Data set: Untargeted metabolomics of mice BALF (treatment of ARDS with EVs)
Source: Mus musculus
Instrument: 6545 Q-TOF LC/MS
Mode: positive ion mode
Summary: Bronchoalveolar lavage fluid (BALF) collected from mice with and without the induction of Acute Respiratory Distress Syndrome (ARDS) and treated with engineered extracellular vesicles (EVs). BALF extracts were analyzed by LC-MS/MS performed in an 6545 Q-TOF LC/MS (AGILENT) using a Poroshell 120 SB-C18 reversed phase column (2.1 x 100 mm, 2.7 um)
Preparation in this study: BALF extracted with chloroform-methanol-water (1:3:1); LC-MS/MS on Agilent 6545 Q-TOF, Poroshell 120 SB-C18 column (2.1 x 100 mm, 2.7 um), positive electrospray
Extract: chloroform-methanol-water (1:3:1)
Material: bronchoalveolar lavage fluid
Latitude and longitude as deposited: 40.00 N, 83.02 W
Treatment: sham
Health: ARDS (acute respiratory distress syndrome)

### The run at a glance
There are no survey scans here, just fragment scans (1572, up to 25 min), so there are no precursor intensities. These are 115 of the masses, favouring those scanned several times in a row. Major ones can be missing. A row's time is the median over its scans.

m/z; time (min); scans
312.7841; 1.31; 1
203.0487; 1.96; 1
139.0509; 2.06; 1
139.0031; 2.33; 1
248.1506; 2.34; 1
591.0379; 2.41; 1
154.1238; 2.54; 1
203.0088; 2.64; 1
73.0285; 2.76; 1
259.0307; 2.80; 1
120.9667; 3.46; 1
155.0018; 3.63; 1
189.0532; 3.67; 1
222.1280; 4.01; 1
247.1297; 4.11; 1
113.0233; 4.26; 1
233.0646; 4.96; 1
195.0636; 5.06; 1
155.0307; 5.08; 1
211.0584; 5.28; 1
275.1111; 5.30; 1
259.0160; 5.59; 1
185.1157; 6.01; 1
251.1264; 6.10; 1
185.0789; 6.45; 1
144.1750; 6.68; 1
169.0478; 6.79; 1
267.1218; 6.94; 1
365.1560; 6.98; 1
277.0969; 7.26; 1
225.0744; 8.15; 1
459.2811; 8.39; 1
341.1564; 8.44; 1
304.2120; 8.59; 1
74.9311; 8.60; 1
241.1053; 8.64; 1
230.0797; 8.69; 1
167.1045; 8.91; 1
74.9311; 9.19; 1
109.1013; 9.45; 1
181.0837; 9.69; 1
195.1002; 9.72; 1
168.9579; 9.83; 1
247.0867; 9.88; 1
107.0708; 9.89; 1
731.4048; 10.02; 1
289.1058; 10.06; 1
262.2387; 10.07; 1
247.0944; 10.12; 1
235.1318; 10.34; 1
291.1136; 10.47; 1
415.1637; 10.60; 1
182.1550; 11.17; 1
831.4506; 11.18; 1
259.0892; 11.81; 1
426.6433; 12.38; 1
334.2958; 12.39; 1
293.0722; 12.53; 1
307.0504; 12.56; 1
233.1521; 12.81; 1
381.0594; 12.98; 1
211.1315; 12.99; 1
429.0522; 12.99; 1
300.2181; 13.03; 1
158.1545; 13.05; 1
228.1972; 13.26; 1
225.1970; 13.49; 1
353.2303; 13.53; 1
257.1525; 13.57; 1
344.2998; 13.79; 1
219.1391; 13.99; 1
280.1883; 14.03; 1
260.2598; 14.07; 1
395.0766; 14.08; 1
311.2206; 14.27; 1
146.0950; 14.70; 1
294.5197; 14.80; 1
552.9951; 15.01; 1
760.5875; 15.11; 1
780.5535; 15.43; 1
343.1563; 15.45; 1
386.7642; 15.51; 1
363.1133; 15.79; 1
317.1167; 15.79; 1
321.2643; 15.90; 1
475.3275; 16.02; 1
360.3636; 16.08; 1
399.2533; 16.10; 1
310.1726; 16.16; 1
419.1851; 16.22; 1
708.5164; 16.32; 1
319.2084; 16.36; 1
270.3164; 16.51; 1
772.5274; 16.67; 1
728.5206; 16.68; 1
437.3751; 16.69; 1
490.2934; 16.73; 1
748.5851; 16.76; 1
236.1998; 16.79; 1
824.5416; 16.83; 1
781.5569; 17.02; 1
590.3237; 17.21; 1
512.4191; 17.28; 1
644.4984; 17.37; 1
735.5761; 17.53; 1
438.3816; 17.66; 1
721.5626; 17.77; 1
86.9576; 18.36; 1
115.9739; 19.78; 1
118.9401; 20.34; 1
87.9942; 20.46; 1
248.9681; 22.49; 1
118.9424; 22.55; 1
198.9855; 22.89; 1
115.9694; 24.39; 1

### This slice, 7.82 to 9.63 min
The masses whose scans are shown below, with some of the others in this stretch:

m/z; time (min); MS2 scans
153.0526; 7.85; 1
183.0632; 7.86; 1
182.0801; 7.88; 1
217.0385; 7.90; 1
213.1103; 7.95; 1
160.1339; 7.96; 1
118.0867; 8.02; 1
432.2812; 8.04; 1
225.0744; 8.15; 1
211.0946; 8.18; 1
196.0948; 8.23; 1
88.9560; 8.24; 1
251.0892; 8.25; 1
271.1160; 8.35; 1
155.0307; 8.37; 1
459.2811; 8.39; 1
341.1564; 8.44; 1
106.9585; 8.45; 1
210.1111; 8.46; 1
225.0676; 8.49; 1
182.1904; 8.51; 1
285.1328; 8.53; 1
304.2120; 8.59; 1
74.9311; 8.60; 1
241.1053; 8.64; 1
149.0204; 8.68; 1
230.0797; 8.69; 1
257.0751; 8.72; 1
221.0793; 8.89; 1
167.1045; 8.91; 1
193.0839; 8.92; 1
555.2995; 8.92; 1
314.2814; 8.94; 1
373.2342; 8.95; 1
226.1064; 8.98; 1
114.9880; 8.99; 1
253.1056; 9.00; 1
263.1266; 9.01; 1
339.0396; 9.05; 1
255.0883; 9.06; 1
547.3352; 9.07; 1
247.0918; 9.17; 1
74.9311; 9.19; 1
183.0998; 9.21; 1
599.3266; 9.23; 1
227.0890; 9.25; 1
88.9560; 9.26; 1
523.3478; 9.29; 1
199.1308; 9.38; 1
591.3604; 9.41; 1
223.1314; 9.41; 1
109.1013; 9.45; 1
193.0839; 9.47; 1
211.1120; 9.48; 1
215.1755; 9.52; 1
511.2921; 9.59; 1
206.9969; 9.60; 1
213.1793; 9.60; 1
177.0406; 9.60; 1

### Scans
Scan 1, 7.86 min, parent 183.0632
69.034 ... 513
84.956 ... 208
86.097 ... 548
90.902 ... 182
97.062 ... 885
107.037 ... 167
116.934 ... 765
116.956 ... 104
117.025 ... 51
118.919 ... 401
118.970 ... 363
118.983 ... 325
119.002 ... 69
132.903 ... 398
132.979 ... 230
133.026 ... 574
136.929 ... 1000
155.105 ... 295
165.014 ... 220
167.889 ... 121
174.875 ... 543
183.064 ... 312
Mass differences fit C3H2O3 to 97.062.

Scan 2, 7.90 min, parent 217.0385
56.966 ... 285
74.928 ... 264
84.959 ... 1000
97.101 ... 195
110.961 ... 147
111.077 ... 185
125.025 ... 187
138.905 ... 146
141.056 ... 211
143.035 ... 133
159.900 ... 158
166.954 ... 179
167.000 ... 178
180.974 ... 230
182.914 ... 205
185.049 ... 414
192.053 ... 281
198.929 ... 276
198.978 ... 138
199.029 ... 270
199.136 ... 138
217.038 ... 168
Unknown.

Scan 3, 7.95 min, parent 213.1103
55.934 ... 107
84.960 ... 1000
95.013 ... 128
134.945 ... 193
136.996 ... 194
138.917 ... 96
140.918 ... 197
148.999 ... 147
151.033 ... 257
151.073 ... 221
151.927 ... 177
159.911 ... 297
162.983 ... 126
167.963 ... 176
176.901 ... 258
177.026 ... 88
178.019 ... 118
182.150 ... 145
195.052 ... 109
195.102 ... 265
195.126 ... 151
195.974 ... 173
No annotation.

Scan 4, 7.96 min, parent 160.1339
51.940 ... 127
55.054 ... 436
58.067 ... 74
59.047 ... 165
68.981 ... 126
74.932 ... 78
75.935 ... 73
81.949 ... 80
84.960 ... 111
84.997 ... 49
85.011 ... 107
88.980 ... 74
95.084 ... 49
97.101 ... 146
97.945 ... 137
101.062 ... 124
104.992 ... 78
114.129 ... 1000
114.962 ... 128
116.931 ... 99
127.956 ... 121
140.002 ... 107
The ion is C8H18NO2+. Likely class: Carboxylic acids and derivatives.
Peak assignments:
- 55.054 C4H7+
- 97.101 C7H13+ (CH5NO2 lost)
- 114.129 C7H16N+ (CH2O2 lost)

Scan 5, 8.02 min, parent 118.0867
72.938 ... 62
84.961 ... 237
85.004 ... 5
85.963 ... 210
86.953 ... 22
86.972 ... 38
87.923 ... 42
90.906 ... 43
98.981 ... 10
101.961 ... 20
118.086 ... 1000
Likely inorganic or metal-containing ion.

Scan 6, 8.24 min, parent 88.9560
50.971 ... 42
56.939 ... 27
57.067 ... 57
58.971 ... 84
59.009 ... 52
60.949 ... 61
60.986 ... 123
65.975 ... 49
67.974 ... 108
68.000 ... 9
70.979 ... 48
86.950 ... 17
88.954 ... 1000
Likely inorganic or metal-containing ion. This scan alone may not settle the call.

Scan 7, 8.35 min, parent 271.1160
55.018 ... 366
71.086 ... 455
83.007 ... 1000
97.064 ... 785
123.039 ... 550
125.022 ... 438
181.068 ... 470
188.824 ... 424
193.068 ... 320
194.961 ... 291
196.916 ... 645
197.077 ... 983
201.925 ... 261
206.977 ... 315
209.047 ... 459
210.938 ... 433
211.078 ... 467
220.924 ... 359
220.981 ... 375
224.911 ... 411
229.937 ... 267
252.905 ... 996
Ion formula probably C11H20NaO6+. The call may need more than this one scan. Much of the strong signal is not assigned to this ion.

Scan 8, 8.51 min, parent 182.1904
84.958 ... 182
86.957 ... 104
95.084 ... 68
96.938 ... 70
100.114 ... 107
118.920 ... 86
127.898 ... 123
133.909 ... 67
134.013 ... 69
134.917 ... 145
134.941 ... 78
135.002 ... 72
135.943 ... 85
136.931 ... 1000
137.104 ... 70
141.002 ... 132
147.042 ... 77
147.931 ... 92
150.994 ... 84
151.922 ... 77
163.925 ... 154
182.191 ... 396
Ion formula probably C12H24N+. This scan alone may not settle the call. Much of the strong signal is not assigned to this ion.

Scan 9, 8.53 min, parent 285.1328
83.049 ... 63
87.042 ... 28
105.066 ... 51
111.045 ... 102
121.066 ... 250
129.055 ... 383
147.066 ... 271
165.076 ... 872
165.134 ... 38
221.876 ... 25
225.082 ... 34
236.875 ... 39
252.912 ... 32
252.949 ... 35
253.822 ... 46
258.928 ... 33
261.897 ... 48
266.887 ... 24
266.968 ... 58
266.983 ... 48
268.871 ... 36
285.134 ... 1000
C14H21O6+; most likely C14H20O6 as [M+H]+. No structure assigned.
Peak assignments:
- 83.049 C5H7O+
- 111.045 C6H7O2+
- 121.066 C8H9O+
- 129.055 C6H9O3+
- 147.066 C6H11O4+
- 165.076 C6H13O5+
- 285.134 C14H21O6+ (precursor)

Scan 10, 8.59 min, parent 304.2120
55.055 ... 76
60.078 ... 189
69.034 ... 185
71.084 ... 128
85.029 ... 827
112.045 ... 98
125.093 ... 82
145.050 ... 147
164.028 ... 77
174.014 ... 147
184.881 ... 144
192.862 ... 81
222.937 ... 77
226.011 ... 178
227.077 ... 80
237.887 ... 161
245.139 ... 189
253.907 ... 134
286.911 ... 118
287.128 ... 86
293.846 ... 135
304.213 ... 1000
Ion formula probably C15H30NO5+. This scan alone may not settle the call.

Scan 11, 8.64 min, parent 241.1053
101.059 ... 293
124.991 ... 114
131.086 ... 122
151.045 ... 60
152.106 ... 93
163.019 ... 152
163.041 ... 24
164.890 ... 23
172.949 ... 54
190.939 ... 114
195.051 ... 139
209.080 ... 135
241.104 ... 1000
Mass differences fit CH4O to 209.080.

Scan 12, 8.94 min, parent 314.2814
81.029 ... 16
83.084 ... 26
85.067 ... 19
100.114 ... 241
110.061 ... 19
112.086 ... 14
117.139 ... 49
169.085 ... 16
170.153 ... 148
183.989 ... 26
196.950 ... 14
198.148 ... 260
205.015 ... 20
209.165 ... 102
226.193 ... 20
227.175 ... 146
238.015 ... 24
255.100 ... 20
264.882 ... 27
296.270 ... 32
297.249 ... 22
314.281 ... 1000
Mass differences fit H2O to 296.270.

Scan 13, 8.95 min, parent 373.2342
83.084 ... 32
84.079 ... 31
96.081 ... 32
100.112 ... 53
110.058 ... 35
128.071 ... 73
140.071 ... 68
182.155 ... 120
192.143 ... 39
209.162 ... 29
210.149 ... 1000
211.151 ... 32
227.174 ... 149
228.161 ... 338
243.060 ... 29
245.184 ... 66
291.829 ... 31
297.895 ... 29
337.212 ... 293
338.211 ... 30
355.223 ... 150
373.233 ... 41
Tentatively O=C(O)CCCCC(=O)NCCCCCCNC(=O)CCCCC(=O)O (C18H32N2O6, [M+H]+).
Peak assignments:
- 100.112 C6H14N+
- 128.071 C6H10NO2+
- 140.071 C7H10NO2+
- 182.155 C11H20NO+
- 210.149 C12H20NO2+
- 228.161 C12H22NO3+
- 337.212 C18H29N2O4+ (2 H2O lost)
- 355.223 C18H31N2O5+ (H2O lost)
- 373.233 C18H33N2O6+ (precursor)
Structure candidates for C18H32N2O6 [M+H]+, most likely first:
- 0.66 O=C(O)CCCCC(=O)NCCCCCCNC(=O)CCCCC(=O)O
- 0.04 CC1(C)OC(=O)N(CCCCCCN2C(=O)OC(C)(C)C2(C)O)C1(C)O
- 0.30 not listed

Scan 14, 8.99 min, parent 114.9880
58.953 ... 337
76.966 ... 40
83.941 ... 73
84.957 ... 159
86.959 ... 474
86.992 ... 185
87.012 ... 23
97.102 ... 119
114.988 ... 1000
Likely inorganic or metal-containing ion.

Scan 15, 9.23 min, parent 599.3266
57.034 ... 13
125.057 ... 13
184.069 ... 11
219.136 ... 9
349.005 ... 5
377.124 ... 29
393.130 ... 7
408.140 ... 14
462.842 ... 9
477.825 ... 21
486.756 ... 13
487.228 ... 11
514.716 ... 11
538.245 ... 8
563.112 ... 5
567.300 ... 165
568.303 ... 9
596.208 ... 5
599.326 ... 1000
Mass differences fit CH4O to 567.300.

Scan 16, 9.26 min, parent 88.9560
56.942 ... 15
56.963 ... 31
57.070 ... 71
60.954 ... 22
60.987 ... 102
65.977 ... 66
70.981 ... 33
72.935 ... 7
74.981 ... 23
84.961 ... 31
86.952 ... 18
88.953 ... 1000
Likely inorganic or metal-containing ion.

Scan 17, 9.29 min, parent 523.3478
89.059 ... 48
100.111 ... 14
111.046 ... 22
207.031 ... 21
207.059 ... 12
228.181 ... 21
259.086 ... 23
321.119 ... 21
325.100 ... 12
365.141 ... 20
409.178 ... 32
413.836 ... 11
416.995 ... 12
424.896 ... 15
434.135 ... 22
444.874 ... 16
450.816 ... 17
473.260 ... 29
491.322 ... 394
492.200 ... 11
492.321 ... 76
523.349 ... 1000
Mass differences fit CH4O to 491.322.

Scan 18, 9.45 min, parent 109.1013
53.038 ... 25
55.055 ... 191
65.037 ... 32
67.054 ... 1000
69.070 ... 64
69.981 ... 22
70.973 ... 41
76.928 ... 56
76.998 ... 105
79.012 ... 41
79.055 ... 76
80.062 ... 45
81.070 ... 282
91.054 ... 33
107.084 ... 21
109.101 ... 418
The ion is C8H13+.
Peak assignments:
- 55.055 C4H7+ (C4H6 lost)
- 67.054 C5H7+ (C3H6 lost)
- 69.070 C5H9+ (C3H4 lost)
- 79.055 C6H7+ (C2H6 lost)
- 81.070 C6H9+ (C2H4 lost)
- 109.101 C8H13+ (precursor)

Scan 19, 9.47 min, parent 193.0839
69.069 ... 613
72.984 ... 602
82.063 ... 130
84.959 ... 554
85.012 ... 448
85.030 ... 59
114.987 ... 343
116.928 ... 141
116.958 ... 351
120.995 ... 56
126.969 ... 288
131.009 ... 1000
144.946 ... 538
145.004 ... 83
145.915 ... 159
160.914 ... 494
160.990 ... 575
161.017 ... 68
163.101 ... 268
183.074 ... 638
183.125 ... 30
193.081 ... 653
Unassigned.

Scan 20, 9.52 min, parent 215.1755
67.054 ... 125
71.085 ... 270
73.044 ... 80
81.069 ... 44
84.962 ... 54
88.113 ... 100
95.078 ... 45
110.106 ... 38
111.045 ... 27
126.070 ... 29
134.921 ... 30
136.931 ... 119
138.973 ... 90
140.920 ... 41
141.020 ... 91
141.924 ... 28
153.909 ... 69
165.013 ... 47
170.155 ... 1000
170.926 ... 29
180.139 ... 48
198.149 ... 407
C11H23N2O2+; most likely C11H22N2O2 as [M+H]+. No structure assigned. Likely class: Fatty Acyls.
Peak assignments:
- 67.054 C5H7+
- 71.085 C5H11+
- 81.069 C6H9+
- 88.113 C5H14N+
- 170.155 C10H20NO+ (CH3NO lost)
- 180.139 C11H18NO+ (H2O + NH3 lost)
- 198.149 C11H20NO2+ (NH3 lost)
Structure candidates for C11H22N2O2 [M+H]+, most likely first:
- 0.38 N'-pentylhexanediamide, CCCCCNC(=O)CCCCC(N)=O
- 0.07 CCC(C)CNC(=O)CCCCC(N)=O (in silico)
- 0.04 N'-(3-methylbutyl)hexanediamide, CC(C)CCNC(=O)CCCCC(N)=O
- 0.51 not listed

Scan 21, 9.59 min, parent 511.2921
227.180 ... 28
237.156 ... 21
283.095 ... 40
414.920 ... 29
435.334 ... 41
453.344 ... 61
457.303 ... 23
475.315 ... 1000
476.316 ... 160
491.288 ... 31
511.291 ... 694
Ion formula probably C34H40ClN2+.
Peak assignments:
- 475.315 C34H39N2+ (HCl lost)
- 511.291 C34H40ClN2+ (precursor)
Structure candidates for C34H40ClN2 [M]+, most likely first:
- 0.44 Cc1ccc2c(c1)C(C)(C)C(=CC=C1CCCC(C=CC3=[N+](C)c4ccc(C)cc4C3(C)C)=C1Cl)N2C
- 0.56 not listed

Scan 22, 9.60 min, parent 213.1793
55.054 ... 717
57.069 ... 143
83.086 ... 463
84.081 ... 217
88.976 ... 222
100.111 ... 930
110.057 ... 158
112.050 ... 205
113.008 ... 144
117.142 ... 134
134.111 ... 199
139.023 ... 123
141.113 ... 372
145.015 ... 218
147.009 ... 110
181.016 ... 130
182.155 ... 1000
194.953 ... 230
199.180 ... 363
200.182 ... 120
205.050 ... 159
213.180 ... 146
No confident match or formula.

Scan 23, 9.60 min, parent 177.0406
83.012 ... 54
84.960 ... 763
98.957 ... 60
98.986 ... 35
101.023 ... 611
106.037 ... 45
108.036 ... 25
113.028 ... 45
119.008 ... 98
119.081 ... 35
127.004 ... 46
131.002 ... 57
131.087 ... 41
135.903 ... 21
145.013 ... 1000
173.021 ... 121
C6H9O6+; most likely C6H8O6 as [M+H]+. No structure assigned.
Peak assignments:
- 83.012 C4H3O2+ (C2H6O4 lost)
- 101.023 C4H5O3+ (C2H4O3 lost)
- 127.004 C5H3O4+
- 145.013 C5H5O5+ (CH4O lost)
Structure candidates for C6H8O6 [M+H]+, most likely first:
- 0.28 2-methoxycarbonyloxyethenyl methyl carbonate, COC(=O)OC=COC(=O)OC
- 0.07 3-methoxy-2-methoxycarbonyl-3-oxopropanoic acid, COC(=O)C(C(=O)O)C(=O)OC (in silico)
- 0.65 not listed

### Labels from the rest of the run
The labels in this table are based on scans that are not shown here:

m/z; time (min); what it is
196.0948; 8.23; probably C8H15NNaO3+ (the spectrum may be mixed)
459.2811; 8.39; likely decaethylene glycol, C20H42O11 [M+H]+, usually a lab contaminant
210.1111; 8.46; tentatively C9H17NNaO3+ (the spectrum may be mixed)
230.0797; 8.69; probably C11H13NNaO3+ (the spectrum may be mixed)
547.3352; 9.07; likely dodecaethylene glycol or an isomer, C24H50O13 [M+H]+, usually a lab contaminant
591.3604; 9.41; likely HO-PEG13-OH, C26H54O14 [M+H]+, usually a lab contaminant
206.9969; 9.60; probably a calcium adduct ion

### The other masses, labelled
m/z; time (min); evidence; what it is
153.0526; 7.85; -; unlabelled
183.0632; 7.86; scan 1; unlabelled
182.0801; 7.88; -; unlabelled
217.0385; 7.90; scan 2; unlabelled
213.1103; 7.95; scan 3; unlabelled
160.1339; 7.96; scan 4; C8H18NO2+
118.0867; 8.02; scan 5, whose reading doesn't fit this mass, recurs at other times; unlabelled (perhaps background, or a peak's tail)
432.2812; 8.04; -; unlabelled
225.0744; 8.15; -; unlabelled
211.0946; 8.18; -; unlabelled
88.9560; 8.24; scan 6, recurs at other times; probably an inorganic or metal-containing ion (perhaps background, or a peak's tail)
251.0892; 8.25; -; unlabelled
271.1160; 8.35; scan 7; tentatively C11H20NaO6+ (the spectrum may be mixed)
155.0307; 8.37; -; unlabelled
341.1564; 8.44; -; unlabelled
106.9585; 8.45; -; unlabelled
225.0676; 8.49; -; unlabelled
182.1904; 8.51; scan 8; tentatively C12H24N+ (the spectrum may be mixed)
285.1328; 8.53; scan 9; probably C14H20O6 [M+H]+
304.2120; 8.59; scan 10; tentatively C15H30NO5+
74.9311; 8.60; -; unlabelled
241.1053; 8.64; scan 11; unlabelled
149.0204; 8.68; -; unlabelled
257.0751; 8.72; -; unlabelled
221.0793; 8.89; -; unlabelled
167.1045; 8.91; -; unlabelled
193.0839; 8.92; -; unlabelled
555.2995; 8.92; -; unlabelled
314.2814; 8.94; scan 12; unlabelled
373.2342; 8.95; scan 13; tentatively O=C(O)CCCCC(=O)NCCCCCCNC(=O)CCCCC(=O)O, C18H32N2O6 [M+H]+, usually a lab contaminant
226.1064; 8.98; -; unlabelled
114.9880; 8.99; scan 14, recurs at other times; probably an inorganic or metal-containing ion (perhaps background, or a peak's tail)
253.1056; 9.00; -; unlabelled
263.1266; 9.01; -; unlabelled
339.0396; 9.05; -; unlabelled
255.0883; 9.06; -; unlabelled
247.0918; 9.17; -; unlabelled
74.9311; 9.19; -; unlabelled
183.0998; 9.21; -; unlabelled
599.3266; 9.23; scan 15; unlabelled
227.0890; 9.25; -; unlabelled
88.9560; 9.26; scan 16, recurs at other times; probably an inorganic or metal-containing ion (perhaps background, or a peak's tail)
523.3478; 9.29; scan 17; unlabelled
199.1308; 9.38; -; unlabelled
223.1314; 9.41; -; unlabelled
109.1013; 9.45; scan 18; C8H13+
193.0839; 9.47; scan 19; unlabelled
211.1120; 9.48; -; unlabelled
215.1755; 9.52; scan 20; probably C11H22N2O2 [M+H]+
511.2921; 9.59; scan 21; tentatively C34H40ClN2+
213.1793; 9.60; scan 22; unlabelled
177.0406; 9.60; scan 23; probably C6H8O6 [M+H]+